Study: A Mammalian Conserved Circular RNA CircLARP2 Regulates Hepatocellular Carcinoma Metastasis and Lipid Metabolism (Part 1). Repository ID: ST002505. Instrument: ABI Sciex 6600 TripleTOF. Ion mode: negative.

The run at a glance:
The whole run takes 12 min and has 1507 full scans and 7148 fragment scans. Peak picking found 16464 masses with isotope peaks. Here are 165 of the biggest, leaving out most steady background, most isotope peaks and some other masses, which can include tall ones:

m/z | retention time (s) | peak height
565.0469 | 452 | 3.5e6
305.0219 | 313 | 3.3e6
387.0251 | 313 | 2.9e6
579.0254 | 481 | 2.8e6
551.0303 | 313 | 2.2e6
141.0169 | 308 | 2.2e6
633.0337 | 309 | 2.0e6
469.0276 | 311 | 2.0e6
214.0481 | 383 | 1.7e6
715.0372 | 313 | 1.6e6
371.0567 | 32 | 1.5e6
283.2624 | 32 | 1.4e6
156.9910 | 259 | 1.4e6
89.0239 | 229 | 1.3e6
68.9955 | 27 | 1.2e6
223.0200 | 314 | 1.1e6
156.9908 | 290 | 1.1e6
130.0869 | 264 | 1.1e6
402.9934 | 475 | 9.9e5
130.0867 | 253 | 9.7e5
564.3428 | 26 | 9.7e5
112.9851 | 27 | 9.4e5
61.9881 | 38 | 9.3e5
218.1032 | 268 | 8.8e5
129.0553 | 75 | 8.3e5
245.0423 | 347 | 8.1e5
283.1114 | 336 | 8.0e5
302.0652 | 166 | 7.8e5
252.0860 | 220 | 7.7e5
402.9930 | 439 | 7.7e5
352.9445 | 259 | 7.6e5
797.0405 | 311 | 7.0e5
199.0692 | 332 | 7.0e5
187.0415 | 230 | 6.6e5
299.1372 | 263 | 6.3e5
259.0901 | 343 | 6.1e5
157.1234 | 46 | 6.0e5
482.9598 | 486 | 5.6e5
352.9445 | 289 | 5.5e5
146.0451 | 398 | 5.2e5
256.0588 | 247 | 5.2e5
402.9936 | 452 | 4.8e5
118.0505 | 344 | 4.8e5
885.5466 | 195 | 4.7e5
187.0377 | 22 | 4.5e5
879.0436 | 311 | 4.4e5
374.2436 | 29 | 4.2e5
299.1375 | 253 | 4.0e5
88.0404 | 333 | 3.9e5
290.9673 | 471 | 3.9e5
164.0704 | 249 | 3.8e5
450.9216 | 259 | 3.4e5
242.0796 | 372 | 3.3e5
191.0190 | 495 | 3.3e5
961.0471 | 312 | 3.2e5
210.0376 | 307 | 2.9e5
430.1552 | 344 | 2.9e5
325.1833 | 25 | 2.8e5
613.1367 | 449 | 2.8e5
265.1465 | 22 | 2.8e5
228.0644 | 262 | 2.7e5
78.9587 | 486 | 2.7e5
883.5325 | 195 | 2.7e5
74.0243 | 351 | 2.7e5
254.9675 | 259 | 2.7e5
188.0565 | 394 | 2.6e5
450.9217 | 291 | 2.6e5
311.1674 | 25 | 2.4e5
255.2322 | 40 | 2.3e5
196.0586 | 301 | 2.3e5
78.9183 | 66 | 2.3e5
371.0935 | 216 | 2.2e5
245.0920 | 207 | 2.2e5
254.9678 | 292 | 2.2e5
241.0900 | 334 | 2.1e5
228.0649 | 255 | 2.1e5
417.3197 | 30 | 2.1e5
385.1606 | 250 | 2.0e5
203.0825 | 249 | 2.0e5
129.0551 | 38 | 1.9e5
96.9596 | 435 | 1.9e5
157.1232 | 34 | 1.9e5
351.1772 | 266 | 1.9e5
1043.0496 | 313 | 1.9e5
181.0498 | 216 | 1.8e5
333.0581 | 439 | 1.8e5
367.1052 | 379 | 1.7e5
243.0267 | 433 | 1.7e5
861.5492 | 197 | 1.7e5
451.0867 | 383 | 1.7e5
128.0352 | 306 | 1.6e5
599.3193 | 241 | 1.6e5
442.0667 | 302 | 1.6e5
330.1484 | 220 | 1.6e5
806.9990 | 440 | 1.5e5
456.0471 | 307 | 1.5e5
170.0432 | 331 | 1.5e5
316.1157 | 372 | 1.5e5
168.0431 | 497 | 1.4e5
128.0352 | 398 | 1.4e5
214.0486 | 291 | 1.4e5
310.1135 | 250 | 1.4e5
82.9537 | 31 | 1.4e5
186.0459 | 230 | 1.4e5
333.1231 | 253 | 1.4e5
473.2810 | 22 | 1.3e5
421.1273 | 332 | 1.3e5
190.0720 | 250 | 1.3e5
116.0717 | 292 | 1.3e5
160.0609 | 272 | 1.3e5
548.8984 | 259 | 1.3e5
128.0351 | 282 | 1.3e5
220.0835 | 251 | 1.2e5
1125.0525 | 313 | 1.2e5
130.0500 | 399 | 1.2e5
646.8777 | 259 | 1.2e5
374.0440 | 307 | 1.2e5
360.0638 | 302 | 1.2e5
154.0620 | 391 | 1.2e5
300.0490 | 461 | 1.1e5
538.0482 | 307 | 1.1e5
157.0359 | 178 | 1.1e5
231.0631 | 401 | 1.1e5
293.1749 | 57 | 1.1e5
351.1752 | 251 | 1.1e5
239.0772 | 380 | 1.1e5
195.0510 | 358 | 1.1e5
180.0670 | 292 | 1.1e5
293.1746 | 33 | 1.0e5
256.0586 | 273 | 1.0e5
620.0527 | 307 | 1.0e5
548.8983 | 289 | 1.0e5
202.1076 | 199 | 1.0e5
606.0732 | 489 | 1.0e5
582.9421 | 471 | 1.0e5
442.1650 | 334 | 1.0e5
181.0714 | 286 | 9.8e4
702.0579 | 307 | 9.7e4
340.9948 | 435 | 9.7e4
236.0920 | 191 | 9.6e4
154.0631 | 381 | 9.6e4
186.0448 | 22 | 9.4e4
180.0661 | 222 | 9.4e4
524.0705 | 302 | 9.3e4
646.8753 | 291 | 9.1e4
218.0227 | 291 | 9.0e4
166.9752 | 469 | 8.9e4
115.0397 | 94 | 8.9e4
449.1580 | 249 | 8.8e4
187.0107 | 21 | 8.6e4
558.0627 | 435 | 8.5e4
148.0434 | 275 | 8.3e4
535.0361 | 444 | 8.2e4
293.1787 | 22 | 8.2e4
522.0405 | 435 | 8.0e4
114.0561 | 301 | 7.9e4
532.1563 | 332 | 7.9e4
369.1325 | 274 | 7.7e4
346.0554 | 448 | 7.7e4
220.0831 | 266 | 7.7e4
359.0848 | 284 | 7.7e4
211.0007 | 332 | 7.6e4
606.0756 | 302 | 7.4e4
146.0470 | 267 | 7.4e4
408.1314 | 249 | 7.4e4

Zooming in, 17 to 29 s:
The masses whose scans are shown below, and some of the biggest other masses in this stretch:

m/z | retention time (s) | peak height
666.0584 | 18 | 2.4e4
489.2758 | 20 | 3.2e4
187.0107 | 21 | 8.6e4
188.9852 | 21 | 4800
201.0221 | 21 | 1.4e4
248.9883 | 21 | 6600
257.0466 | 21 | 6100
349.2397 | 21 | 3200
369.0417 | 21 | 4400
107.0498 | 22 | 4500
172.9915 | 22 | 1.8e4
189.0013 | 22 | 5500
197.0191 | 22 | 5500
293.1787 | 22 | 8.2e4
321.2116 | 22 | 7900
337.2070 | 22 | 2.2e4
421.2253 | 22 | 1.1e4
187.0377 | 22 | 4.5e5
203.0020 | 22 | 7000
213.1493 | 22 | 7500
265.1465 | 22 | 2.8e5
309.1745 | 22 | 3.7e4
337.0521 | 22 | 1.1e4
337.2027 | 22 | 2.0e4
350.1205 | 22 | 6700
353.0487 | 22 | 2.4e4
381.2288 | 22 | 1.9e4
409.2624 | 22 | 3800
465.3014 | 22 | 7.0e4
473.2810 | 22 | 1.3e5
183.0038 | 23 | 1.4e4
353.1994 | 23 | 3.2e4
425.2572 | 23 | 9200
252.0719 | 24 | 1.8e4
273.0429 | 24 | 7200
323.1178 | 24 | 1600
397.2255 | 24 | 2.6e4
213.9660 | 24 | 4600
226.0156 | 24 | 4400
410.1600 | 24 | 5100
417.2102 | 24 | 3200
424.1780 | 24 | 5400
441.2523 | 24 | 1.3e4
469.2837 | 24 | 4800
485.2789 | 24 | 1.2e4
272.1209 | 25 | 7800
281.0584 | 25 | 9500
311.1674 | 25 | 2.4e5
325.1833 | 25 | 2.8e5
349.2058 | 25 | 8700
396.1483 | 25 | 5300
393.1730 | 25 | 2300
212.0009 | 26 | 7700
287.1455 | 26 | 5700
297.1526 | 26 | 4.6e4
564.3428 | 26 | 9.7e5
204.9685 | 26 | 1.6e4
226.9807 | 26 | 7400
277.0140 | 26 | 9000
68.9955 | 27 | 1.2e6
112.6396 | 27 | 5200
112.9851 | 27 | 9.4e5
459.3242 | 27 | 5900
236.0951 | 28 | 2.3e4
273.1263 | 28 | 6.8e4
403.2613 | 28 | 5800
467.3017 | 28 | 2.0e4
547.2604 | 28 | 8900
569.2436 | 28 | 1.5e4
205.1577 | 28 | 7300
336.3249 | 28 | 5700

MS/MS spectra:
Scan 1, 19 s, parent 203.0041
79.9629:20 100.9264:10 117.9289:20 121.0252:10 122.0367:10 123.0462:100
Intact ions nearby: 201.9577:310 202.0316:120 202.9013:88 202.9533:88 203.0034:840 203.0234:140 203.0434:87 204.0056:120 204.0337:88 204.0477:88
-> Ion C7H7O5S-, likely [M-H]- of C7H8O5S; structure open. Likely class: Organic sulfuric acids and derivatives. This scan alone may not settle the call.
Candidates for C7H8O5S [M-H]-, with the chance of each: 2-Methoxyphenol sulfate, COc1ccccc1OS(=O)(=O)O 0.23; 3-Methoxyphenol sulfate, COc1cccc(OS(=O)(=O)O)c1 0.07; none of these 0.70
Peak assignments: 123.0462 C7H7O2- (SO3 lost)

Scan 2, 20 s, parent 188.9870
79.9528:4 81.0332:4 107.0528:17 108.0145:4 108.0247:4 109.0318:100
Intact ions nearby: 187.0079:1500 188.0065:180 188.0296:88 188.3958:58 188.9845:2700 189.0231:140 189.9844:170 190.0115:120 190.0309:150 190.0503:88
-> Composition C6H5O5S-; not identified further. This scan alone may not settle the call. Some main peaks are unassigned, so the spectrum may be mixed.

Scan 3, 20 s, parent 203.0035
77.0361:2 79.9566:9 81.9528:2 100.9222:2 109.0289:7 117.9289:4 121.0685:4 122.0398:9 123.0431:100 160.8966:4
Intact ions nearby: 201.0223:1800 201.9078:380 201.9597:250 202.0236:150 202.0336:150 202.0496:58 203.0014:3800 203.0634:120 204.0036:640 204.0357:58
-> Composition C7H7O5S-; not identified further. This scan alone may not settle the call. Some main peaks are unassigned, so the spectrum may be mixed.

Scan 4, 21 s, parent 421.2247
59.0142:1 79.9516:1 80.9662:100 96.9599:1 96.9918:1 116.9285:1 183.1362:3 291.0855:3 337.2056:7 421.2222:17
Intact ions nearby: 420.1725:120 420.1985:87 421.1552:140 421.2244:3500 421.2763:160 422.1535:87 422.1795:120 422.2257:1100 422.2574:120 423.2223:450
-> [M-H]- of C20H38O7S; best candidate, uncertain: Docusate, CCCCC(CC)COC(=O)CC(C(=O)OCC(CC)CCCC)S(=O)(=O)O. Likely class: Fatty Acyls.
Candidates for C20H38O7S [M-H]-, with the chance of each: Docusate, CCCCC(CC)COC(=O)CC(C(=O)OCC(CC)CCCC)S(=O)(=O)O 0.51; CC(COC(=O)CC(C(=O)OCC(C)CC(C)(C)C)S(=O)(=O)O)CC(C)(C)C 0.09; 1,4-dioctoxy-1,4-dioxobutane-2-sulfonic acid, CCCCCCCCOC(=O)CC(C(=O)OCCCCCCCC)S(=O)(=O)O 0.08; 1,4-di(octan-4-yloxy)-1,4-dioxobutane-2-sulfonic acid, CCCCC(CCC)OC(=O)CC(C(=O)OC(CCC)CCCC)S(=O)(=O)O 0.05; 1,4-di(octan-2-yloxy)-1,4-dioxobutane-2-sulfonic acid, CCCCCCC(C)OC(=O)CC(C(=O)OC(C)CCCCCC)S(=O)(=O)O 0.04; none of these 0.23
Peak assignments: 80.9662 HO3S-; 337.2056 C16H33O5S- (C4H4O2 lost); 421.2222 C20H37O7S- precursor

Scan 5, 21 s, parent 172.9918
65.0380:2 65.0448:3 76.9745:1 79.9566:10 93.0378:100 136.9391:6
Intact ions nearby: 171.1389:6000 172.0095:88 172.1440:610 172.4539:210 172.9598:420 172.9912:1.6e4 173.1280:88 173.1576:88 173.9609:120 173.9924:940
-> Composition C6H5O4S-; not identified further. This scan alone may not settle the call. Some main peaks are unassigned, so the spectrum may be mixed.

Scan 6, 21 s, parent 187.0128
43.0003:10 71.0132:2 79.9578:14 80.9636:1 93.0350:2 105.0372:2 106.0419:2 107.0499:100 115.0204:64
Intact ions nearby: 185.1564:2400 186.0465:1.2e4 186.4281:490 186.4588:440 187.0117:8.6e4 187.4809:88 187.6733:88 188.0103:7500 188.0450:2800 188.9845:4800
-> Candidate ion formulas, none certain: C5H7N4S2- 0.10. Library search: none.

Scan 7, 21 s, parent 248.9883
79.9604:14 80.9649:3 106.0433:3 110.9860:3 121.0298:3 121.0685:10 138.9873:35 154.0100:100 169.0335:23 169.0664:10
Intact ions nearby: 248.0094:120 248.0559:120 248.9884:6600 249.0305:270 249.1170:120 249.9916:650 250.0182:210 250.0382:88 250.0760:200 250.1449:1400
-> Ion C8H9O5S2-, likely [M-H]- of C8H10O5S2; structure open. Likely class: Organic sulfuric acids and derivatives.
Peak assignments: 169.0335 C8H9O2S- (SO3 lost)

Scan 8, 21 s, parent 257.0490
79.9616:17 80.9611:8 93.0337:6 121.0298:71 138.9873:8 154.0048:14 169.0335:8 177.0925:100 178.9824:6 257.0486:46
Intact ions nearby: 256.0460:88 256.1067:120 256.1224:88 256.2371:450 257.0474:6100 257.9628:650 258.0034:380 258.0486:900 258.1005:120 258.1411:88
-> Ion C11H13O5S-, likely [M-H]- of C11H14O5S; structure open.
Candidates for C11H14O5S [M-H]-, with the chance of each: CC1(C)CCc2cc(OS(=O)(=O)O)ccc2O1 (in silico) 0.12; none of these 0.88
Peak assignments: 93.0337 C6H5O- (C5H8O4S lost); 121.0298 C7H5O2- (C4H8O3S lost); 169.0335 C8H9O2S- (C3H4O3 lost); 177.0925 C11H13O2- (SO3 lost); 257.0486 C11H13O5S- precursor

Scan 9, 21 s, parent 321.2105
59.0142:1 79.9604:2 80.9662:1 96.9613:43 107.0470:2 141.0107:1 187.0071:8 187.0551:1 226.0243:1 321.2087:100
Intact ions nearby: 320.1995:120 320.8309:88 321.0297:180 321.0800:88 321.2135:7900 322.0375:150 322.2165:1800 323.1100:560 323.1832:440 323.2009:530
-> Ion C16H33O4S-, likely [M-H]- of C16H34O4S; structure open. Likely class: Organic sulfuric acids and derivatives.
Candidates for C16H34O4S [M-H]-, with the chance of each: Hexadecyl sulfate, CCCCCCCCCCCCCCCCOS(=O)(=O)O 0.09; 2-hexyldecyl hydrogen sulfate, CCCCCCCCC(CCCCCC)COS(=O)(=O)O 0.07; none of these 0.84
Peak assignments: 96.9613 HO4S-; 321.2087 C16H33O4S- precursor

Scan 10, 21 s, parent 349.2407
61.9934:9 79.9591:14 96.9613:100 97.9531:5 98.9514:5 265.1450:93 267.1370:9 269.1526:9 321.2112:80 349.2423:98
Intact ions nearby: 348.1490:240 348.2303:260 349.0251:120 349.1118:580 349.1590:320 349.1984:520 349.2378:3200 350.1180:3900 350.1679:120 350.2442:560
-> Precursor loses C2H4 to 321.2112. Candidate ion formulas, none certain: C18H37O4S- 0.64. If right, neutral C18H38O4S, [M-H]-. Assuming C18H37O4S-: assigned product ions: 321.2112 C16H33O4S-, 265.1450 C12H25O4S-, 96.9613 HO4S-. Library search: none.

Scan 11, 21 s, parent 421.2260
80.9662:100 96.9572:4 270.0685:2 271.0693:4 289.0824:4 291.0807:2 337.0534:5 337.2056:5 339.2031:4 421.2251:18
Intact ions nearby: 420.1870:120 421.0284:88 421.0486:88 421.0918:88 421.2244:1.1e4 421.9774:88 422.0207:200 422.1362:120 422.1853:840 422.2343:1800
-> [M-H]- of C20H38O7S; a weak lead is Docusate, CCCCC(CC)COC(=O)CC(C(=O)OCC(CC)CCCC)S(=O)(=O)O or something close to it. Likely class: Fatty Acyls.
Candidates for C20H38O7S [M-H]-, with the chance of each: Docusate, CCCCC(CC)COC(=O)CC(C(=O)OCC(CC)CCCC)S(=O)(=O)O 0.39; 1,4-dioctoxy-1,4-dioxobutane-2-sulfonic acid, CCCCCCCCOC(=O)CC(C(=O)OCCCCCCCC)S(=O)(=O)O 0.06; none of these 0.55
Peak assignments: 80.9662 HO3S-; 337.2056 C16H33O5S- (C4H4O2 lost); 421.2251 C20H37O7S- precursor

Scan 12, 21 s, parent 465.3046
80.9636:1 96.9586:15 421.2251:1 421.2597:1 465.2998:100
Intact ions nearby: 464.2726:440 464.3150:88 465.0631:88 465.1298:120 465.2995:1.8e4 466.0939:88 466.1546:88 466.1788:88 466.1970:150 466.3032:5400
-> [M-H]- of C27H46O4S; a weak lead is cholesterol sulfate, CC(C)CCCC(C)C1CCC2C3CC=C4CC(OS(=O)(=O)O)CCC4(C)C3CCC12C or something close to it. Likely class: Steroids and steroid derivatives.
Candidates for C27H46O4S [M-H]-, with the chance of each: cholesterol sulfate, CC(C)CCCC(C)C1CCC2C3CC=C4CC(OS(=O)(=O)O)CCC4(C)C3CCC12C 0.41; CC(C)CCCC(C)C1CCC2C3CC=C4C(OS(=O)(=O)O)CCCC4(C)C3CCC12C 0.11; CC(CCC(C)(C)C)C1CCC2C3CC=C4CC(OS(=O)(=O)O)CCC4(C)C3CCC12C 0.10; CC(C)CCCC(C)C1CCC2C3CC=C4CCCC(OS(=O)(=O)O)C4(C)C3CCC12C 0.10; CC(C)CCCC(C)C1CC2C3CC=C4CC(OS(=O)(=O)O)CCC4(C)C3CCC2(C)C1 0.08; none of these 0.20
Peak assignments: 80.9636 HO3S-; 96.9586 HO4S-; 465.2998 C27H45O4S- precursor

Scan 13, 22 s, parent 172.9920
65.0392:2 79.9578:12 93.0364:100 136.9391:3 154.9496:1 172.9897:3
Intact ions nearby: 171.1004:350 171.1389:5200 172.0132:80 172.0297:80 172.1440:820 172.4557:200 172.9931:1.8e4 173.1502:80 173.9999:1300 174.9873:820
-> Composition C6H5O4S-; not identified further. This scan alone may not settle the call. Some main peaks are unassigned, so the spectrum may be mixed.

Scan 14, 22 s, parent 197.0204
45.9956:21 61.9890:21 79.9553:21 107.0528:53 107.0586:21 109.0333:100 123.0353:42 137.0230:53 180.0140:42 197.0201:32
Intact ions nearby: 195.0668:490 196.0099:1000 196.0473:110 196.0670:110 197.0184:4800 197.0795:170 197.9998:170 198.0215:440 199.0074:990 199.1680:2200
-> Composition C7H5N2O5-; not identified further. Some main peaks are unassigned, so the spectrum may be mixed.

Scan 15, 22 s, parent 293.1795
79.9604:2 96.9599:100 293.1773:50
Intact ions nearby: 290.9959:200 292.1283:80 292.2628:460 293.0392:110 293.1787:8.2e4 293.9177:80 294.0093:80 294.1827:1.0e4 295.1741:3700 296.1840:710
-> Ion C14H29O4S-, likely [M-H]- of C14H30O4S; structure open. Likely class: Organic sulfuric acids and derivatives.
Peak assignments: 96.9599 HO4S- (C14H28 lost); 293.1773 C14H29O4S- precursor

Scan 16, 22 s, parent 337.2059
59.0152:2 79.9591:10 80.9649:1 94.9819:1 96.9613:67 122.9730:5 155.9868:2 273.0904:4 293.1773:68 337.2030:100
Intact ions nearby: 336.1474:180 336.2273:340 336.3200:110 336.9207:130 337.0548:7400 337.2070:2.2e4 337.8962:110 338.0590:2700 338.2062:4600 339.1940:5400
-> [M-H]- of C16H34O5S; probably 2-tetradecoxyethyl hydrogen sulfate, CCCCCCCCCCCCCCOCCOS(=O)(=O)O or a near isomer. Likely class: Organic sulfuric acids and derivatives. This scan alone may not settle the call.
Peak assignments: 96.9613 HO4S-; 293.1773 C14H29O4S- (C2H4O lost); 337.2030 C16H33O5S- precursor

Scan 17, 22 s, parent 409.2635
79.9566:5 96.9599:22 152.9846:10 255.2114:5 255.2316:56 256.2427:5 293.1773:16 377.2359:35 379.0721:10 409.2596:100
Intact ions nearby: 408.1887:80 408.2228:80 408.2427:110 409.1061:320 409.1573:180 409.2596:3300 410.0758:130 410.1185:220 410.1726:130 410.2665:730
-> Precursor loses CH4O to 377.2359. Candidate ion formulas, none certain: C20H41O6S- 0.65. Assuming C20H41O6S-: peaks explained: 377.2359 C19H37O5S-, 293.1773 C14H29O4S-, 255.2316 C16H31O2-, 255.2114 C19H27-, 152.9846 C3H5O5S-, 96.9599 HO4S-. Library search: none.

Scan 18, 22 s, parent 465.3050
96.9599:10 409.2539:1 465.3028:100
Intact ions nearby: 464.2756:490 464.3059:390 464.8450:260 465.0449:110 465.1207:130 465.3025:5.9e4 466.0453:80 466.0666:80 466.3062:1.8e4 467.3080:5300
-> Ion C27H45O4S-, likely [M-H]- of C27H46O4S; structure open. Likely class: Steroids and steroid derivatives. This scan alone may not settle the call.
Candidates for C27H46O4S [M-H]-, with the chance of each: cholesterol sulfate, CC(C)CCCC(C)C1CCC2C3CC=C4CC(OS(=O)(=O)O)CCC4(C)C3CCC12C 0.37; CC(C)CCCC(C)C1CCC2C3CC=C4C(OS(=O)(=O)O)CCCC4(C)C3CCC12C 0.10; CC(CCC(C)(C)C)C1CCC2C3CC=C4CC(OS(=O)(=O)O)CCC4(C)C3CCC12C 0.09; CC(C)CCCC(C)C1CCC2C3CC=C4CCCC(OS(=O)(=O)O)C4(C)C3CCC12C 0.09; CC(C)CCCC(C)C1CC2C3CC=C4CC(OS(=O)(=O)O)CCC4(C)C3CCC2(C)C1 0.07; none of these 0.28
Peak assignments: 96.9599 HO4S-; 465.3028 C27H45O4S- precursor

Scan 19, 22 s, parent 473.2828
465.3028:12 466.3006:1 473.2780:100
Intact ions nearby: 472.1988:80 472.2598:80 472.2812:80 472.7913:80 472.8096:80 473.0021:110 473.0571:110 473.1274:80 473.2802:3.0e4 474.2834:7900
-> Ion formula probably C28H42O4P-. This scan alone may not settle the call.

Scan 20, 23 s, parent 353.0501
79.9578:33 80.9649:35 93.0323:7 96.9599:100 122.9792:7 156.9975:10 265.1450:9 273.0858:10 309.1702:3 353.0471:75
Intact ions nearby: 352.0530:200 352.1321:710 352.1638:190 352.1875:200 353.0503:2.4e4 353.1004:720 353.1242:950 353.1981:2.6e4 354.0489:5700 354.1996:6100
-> Likely inorganic or metal-containing ion. The spectrum may be mixed.

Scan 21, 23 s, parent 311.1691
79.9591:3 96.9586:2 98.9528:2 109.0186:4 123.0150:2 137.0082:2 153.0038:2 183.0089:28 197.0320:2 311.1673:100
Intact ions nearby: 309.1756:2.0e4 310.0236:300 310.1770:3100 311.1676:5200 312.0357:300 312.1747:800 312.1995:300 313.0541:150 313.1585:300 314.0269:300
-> Ion formula probably C17H27O3S-. Possibly formed in the source.

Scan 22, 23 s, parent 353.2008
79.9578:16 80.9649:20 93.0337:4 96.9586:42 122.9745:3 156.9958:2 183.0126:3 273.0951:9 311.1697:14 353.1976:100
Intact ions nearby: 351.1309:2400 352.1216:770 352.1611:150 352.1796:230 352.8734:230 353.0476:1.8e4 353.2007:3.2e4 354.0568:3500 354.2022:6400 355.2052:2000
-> Comes out with scan 15, and together they fit one molecule, C14H30O4S, as [M-H]- there and [M+CH3COO]- here. The ion is then C16H33O6S-.
Peak assignments: 80.9649 HO3S-; 93.0337 C6H5O-; 96.9586 HO4S-; 122.9745 C2H3O4S-; 156.9958 C6H5O3S-; 353.1976 C16H33O6S- precursor

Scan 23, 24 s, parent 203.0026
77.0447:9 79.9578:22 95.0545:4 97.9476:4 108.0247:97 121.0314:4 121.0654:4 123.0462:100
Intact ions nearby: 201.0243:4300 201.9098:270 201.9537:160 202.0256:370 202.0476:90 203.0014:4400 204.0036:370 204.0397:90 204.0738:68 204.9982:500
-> Ion C7H7O5S-, likely [M-H]- of C7H8O5S; structure open. This scan alone may not settle the call.
Peak assignments: 123.0462 C7H7O2- (SO3 lost)

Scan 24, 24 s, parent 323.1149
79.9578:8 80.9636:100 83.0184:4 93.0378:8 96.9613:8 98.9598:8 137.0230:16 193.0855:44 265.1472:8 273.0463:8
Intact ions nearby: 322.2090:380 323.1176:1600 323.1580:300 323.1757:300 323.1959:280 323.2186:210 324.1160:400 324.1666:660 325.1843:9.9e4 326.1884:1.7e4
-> Candidate ion formulas, none certain: C13H23O7S- 0.12. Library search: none.

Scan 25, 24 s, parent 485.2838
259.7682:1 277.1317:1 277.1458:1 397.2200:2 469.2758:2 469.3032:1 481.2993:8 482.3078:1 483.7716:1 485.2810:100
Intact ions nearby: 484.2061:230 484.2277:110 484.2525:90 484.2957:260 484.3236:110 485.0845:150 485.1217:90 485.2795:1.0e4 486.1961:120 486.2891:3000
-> Ion formula probably C22H45O9S-. This ion alone may not settle the call.

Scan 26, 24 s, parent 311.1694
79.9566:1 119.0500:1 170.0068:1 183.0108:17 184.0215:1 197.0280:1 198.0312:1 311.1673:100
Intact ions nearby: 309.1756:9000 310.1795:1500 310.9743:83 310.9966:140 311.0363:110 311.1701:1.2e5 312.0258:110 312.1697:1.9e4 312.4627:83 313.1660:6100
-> Composition C17H27O3S-; not identified further. Likely class: Benzene and substituted derivatives. Possibly formed in the source.
Peak assignments: 183.0108 C8H7O3S- (C9H20 lost); 311.1673 C17H27O3S- precursor

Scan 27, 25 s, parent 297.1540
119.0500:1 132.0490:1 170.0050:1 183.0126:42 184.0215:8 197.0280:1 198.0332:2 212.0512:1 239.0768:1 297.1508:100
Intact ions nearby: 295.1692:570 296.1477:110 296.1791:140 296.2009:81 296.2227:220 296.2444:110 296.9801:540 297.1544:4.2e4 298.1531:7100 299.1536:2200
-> Ion C16H25O3S-, likely [M-H]- of C16H26O3S; structure open. Likely class: Benzene and substituted derivatives.
Candidates for C16H26O3S [M-H]-, with the chance of each: 4-decan-3-ylbenzenesulfonic acid, CCCCCCCC(CC)c1ccc(S(=O)(=O)O)cc1 0.19; 4-decan-2-ylbenzenesulfonic acid, CCCCCCCCC(C)c1ccc(S(=O)(=O)O)cc1 0.07; 4-decylbenzenesulfonic acid, CCCCCCCCCCc1ccc(S(=O)(=O)O)cc1 0.05; 4-decan-5-ylbenzenesulfonic acid, CCCCCC(CCCC)c1ccc(S(=O)(=O)O)cc1 0.04; C10-LAS, CCCCCCC(CCC)c1ccc(S(=O)(=O)O)cc1 0.04; none of these 0.61
Peak assignments: 183.0126 C8H7O3S- (C8H18 lost); 297.1508 C16H25O3S- precursor

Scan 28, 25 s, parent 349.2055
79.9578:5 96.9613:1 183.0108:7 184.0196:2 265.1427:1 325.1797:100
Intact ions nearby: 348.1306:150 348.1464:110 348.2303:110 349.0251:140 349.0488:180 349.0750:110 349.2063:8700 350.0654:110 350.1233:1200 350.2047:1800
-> Ion formula probably C17H33O5S-. This ion alone may not settle the call. Some main peaks are unassigned, so the spectrum may be mixed.

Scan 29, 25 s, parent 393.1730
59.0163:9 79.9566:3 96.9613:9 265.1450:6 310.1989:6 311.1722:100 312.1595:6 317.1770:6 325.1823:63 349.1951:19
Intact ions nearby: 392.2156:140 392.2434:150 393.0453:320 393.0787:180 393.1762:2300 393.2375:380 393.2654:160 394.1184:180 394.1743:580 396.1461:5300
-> Ion formula probably C19H30NaO5S-. This ion alone may not settle the call. Some main peaks are unassigned, so the spectrum may be mixed.

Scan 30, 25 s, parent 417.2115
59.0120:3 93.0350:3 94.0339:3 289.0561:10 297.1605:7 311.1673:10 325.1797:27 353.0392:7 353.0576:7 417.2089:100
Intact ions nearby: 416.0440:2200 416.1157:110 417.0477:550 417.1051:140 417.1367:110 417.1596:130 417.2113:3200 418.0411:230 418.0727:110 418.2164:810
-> Ion formula probably C18H38ClO6S-. This ion alone may not settle the call.

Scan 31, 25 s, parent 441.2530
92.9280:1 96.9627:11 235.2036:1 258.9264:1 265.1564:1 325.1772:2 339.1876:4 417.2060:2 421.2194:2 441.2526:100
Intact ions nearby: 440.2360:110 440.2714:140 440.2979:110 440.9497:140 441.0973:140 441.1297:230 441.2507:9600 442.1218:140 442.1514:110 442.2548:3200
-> Ion formula probably C20H41O8S-. This ion alone may not settle the call.

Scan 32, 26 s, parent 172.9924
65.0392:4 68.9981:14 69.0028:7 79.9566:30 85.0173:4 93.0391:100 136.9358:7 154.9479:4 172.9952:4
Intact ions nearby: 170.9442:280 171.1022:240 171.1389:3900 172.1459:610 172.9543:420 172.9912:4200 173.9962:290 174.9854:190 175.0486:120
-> Composition C6H5O4S-; not identified further. This scan alone may not settle the call. Some main peaks are unassigned, so the spectrum may be mixed.

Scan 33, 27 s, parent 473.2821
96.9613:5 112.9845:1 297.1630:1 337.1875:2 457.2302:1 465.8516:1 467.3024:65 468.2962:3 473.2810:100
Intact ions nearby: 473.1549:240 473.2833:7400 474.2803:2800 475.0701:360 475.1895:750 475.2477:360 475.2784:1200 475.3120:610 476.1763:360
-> Ion formula probably C28H42O4P-. This scan alone may not settle the call.

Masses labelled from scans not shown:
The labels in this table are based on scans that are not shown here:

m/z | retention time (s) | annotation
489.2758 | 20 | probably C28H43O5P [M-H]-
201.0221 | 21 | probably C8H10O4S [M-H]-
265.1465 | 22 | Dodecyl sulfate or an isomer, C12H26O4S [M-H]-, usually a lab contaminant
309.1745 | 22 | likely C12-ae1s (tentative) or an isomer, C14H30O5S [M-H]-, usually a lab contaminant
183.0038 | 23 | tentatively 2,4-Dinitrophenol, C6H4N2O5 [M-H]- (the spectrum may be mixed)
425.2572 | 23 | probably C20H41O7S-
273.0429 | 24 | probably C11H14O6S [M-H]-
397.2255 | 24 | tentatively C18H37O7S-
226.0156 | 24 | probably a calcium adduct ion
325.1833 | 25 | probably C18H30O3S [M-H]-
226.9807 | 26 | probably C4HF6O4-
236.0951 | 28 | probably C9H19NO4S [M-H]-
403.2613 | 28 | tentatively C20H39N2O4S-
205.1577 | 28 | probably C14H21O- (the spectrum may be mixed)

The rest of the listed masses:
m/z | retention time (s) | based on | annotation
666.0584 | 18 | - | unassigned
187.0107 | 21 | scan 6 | unassigned
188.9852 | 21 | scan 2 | probably C6H5O5S- (the spectrum may be mixed)
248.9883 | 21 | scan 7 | probably C8H10O5S2 [M-H]-
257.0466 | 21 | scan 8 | probably C11H14O5S [M-H]-
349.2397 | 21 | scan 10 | unassigned
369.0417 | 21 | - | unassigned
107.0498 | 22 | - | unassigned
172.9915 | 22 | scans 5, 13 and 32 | probably C6H5O4S- (the spectrum may be mixed)
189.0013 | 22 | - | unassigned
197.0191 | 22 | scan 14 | probably C7H5N2O5- (the spectrum may be mixed)
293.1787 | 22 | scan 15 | probably C14H30O4S [M-H]-
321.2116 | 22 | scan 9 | probably C16H34O4S [M-H]-
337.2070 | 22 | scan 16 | likely 2-tetradecoxyethyl hydrogen sulfate or an isomer, C16H34O5S [M-H]-, usually a lab contaminant
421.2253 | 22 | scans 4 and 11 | tentatively Docusate, C20H38O7S [M-H]-, usually a lab contaminant
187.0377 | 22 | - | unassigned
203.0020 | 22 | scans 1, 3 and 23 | probably C7H8O5S [M-H]-
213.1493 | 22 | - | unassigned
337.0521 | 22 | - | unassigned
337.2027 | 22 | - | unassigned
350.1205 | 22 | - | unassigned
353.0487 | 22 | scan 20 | probably an inorganic or metal-containing ion
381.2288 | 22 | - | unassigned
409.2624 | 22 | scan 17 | unassigned
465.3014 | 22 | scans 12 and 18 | tentatively cholesterol sulfate or an isomer, C27H46O4S [M-H]-
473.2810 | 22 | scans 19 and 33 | tentatively C28H42O4P-
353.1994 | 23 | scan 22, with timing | probably [M+CH3COO]- of the molecule that gives 293.1787 (C14H30O4S)
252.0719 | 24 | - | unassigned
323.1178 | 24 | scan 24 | unassigned
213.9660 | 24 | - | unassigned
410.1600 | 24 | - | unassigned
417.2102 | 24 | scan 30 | tentatively C18H38ClO6S-
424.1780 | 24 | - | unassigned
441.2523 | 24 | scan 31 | tentatively C20H41O8S-
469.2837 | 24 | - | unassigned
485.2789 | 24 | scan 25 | tentatively C22H45O9S-
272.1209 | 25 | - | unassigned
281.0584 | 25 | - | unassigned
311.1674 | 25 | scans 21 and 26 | tentatively C17H27O3S-
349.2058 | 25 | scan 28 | tentatively C17H33O5S- (the spectrum may be mixed)
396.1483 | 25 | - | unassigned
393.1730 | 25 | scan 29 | tentatively C19H30NaO5S- (the spectrum may be mixed)
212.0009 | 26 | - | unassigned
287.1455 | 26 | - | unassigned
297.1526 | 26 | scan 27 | probably C16H26O3S [M-H]-
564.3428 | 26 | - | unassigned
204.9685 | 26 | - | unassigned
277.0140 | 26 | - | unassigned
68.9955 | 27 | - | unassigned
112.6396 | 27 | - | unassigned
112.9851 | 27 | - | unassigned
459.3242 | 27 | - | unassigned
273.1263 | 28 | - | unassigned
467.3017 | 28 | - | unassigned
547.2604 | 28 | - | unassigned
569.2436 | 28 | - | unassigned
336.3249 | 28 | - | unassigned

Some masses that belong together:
- At 22 s, 2 masses probably come from one molecule, C14H30O4S: 293.1787 [M-H]- and 353.1994 [M+CH3COO]-.